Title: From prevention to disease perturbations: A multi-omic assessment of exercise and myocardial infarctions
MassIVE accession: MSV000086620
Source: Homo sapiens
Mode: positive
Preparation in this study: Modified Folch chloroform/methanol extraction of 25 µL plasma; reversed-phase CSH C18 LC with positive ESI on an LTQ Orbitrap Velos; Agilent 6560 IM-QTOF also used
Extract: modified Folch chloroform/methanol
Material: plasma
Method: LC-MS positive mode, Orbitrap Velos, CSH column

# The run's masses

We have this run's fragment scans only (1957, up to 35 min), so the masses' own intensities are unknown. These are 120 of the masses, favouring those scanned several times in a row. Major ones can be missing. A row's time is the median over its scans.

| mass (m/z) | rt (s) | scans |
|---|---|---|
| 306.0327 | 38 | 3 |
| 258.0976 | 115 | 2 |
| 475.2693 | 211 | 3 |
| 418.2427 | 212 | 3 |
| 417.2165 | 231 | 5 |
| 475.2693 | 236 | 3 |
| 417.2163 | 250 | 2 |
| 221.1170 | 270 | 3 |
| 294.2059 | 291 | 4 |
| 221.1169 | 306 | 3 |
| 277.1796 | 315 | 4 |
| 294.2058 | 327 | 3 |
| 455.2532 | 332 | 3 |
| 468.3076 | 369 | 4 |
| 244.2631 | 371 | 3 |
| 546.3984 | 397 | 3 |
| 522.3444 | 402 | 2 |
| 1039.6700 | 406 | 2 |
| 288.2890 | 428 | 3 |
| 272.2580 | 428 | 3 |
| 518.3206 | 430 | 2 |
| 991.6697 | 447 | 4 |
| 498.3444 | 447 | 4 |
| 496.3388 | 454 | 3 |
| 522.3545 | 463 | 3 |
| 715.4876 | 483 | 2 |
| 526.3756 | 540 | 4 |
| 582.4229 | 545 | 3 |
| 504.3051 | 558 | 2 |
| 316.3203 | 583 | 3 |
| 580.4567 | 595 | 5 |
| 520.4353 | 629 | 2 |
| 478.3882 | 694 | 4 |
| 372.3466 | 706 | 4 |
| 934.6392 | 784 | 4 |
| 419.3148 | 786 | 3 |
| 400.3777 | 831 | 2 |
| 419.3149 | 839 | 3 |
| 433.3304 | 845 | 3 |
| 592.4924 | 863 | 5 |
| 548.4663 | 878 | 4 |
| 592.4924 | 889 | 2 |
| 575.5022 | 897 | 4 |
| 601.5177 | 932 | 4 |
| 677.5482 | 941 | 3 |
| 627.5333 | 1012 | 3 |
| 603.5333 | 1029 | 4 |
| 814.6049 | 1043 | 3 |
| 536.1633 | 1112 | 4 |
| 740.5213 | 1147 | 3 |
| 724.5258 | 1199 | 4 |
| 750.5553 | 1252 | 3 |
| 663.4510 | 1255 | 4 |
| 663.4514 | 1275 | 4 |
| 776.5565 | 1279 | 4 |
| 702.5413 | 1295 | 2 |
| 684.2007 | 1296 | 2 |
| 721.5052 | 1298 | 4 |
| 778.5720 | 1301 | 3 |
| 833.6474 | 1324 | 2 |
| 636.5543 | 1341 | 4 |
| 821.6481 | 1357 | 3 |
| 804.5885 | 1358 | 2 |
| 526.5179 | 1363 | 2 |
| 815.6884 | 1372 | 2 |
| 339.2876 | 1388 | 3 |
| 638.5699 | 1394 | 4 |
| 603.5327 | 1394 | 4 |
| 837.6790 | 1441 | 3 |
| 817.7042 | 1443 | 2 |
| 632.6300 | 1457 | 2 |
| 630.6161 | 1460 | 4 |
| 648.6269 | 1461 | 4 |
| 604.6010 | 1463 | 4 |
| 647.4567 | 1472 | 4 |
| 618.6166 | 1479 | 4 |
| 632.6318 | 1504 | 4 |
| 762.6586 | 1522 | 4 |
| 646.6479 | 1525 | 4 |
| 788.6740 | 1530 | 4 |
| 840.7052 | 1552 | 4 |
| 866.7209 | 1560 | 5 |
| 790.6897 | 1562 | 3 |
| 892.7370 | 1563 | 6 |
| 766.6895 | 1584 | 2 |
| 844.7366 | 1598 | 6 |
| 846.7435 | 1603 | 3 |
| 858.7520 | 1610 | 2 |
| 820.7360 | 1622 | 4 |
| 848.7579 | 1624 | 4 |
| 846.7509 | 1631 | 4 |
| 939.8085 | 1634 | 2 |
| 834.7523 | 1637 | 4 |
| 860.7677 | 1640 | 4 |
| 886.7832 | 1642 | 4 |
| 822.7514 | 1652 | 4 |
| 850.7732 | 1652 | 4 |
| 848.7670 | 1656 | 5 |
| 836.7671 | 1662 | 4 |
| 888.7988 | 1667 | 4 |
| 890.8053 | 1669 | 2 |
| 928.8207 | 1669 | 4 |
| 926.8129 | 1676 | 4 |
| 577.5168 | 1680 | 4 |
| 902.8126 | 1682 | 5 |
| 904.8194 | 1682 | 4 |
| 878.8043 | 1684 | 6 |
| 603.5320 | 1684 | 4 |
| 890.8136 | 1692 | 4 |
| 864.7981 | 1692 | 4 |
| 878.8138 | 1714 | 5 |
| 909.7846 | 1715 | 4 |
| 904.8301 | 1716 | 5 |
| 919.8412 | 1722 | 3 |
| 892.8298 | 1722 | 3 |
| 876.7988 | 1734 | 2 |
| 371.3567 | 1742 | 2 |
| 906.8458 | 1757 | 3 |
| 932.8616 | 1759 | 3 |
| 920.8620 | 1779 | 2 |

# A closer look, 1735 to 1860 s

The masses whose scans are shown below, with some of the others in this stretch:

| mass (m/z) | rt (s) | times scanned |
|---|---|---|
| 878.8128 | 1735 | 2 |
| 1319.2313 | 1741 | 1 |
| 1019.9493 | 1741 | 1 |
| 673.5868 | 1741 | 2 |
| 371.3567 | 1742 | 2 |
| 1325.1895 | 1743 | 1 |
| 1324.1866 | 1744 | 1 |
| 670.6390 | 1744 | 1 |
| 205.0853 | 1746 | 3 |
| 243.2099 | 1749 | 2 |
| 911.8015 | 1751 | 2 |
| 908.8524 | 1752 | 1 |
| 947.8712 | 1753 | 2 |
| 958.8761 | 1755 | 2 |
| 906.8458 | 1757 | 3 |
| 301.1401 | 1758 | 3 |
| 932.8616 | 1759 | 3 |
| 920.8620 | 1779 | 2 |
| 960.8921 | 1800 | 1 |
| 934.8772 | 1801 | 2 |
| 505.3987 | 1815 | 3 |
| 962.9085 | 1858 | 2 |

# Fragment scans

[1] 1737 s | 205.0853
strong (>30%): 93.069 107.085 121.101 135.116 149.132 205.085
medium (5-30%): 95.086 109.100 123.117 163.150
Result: The ion is C12H13O3+.

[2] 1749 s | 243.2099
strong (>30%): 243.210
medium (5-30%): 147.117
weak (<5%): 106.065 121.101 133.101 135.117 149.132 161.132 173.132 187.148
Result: The ion is C18H27+. Confidence 1.00.
Peak formulas, by exact mass: 243.210: precursor; 187.148: C14H19+ (C4H8 lost); 173.132: C13H17+ (C5H10 lost); 161.132: C12H17+ (C6H10 lost); 149.132: C11H17+ (C7H10 lost); 147.117: C11H15+ (C7H12 lost); 135.117: C10H15+; 133.101: C10H13+; 121.101: C9H13+

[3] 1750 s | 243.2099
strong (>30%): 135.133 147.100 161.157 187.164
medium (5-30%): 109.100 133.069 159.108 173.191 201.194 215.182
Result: The ion is C18H27+. A better scan would help confirm this. Much of the strong signal is not assigned to this ion.

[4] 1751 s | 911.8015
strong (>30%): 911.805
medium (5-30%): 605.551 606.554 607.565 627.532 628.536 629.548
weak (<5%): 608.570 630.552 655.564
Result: Ion C57H108NaO6+, likely [M+Na]+ of C57H108O6; structure open. Confidence 0.87. Class: Glycerolipids.
Peak formulas, by exact mass: 911.805: precursor; 655.564: C41H76NaO4+; 627.532: C39H72NaO4+; 605.551: C39H73O4+

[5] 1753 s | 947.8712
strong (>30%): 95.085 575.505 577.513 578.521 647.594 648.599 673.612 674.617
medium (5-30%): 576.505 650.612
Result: Ion formula probably C59H115N2O6+. Another ion of the same compound would help confirm this. Confidence 0.68.
Peak formulas, by exact mass: 673.612: C44H81O4+; 577.513: C32H69N2O6+; 575.505: C37H67O4+; 95.085: C7H11+

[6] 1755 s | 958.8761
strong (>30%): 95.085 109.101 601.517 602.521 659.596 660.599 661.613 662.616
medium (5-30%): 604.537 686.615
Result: Level 3: TG 58:3 | C61H112O6 | [M+NH4]+. Only the total of carbons and double bonds is known.
Peak formulas, by exact mass: 661.613: C43H81O4+; 659.596: C43H79O4+; 601.517: C39H69O4+; 109.101: C8H13+; 95.085: C7H11+

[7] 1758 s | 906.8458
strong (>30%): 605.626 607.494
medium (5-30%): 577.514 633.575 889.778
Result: Ion formula probably C57H112NO6+.

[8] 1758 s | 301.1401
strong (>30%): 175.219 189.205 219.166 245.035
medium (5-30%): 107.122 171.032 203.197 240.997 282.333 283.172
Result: Ion formula probably C16H22NaO4+. A better scan would help confirm this.

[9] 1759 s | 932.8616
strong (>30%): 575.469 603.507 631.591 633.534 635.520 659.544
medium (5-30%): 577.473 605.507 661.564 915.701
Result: Ion formula probably C59H114NO6+.

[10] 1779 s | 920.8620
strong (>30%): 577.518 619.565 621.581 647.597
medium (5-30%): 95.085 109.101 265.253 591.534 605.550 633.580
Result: Level 3: TG 55:1 | C58H110O6 | [M+NH4]+. Sum composition; the individual chains are not resolved.
Peak formulas, by exact mass: 647.597: C42H79O4+; 633.580: C41H77O4+; 621.581: C40H77O4+; 619.565: C40H75O4+; 605.550: C39H73O4+; 591.534: C38H71O4+; 577.518: C37H69O4+; 265.253: C18H33O+; 109.101: C8H13+; 95.085: C7H11+

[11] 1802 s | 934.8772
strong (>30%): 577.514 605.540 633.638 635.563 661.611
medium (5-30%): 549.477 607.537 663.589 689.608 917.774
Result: The ion is C59H116NO6+. Confidence 1.00. Class: Glycerolipids.
Peak formulas, by exact mass: 663.589: C42H79O5+; 661.611: C43H81O4+; 635.563: C40H75O5+; 605.540: C38H71NO4+•

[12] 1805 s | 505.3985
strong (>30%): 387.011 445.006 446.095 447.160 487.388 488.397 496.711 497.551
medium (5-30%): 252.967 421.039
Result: Ion formula probably C30H53N2O4+. Much of the strong signal is not assigned to this ion.

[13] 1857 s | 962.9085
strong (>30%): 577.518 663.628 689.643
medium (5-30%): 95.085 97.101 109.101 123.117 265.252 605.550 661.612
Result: Level 3: TG 58:1 | C61H116O6 | [M+NH4]+. Sum composition; the individual chains are not resolved.
Peak formulas, by exact mass: 689.643: C45H85O4+; 663.628: C43H83O4+; 661.612: C43H81O4+; 605.550: C39H73O4+; 577.518: C37H69O4+; 265.252: C18H33O+; 123.117: C9H15+; 109.101: C8H13+; 97.101: C7H13+; 95.085: C7H11+

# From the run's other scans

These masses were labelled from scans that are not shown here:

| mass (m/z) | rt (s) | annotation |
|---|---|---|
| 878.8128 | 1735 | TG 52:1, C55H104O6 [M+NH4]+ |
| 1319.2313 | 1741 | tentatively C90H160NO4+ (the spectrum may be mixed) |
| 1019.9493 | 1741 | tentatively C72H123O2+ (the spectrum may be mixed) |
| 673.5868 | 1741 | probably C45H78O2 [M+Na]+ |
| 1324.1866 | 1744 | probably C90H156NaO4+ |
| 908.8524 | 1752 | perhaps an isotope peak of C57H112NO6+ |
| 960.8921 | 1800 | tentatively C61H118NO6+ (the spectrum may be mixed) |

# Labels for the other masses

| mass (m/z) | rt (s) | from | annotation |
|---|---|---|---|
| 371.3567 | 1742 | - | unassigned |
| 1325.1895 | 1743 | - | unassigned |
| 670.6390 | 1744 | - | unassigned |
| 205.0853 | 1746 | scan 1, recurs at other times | probably C12H13O3+ (perhaps background, or a peak's tail) |
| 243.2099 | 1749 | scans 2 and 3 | C18H27+ |
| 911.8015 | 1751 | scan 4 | probably C57H108O6 [M+Na]+ |
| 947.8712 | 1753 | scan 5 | tentatively C59H115N2O6+ |
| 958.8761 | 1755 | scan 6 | TG 58:3, C61H112O6 [M+NH4]+ |
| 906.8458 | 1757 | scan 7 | tentatively C57H112NO6+ |
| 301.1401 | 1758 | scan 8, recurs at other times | tentatively C16H22NaO4+ (perhaps background, or a peak's tail) |
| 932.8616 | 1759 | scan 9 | tentatively C59H114NO6+ |
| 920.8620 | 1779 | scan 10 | TG 55:1, C58H110O6 [M+NH4]+ |
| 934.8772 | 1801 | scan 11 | C59H116NO6+ |
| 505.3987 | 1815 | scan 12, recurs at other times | tentatively C30H53N2O4+ (the spectrum may be mixed) (perhaps background, or a peak's tail) |
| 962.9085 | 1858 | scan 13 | TG 58:1, C61H116O6 [M+NH4]+ |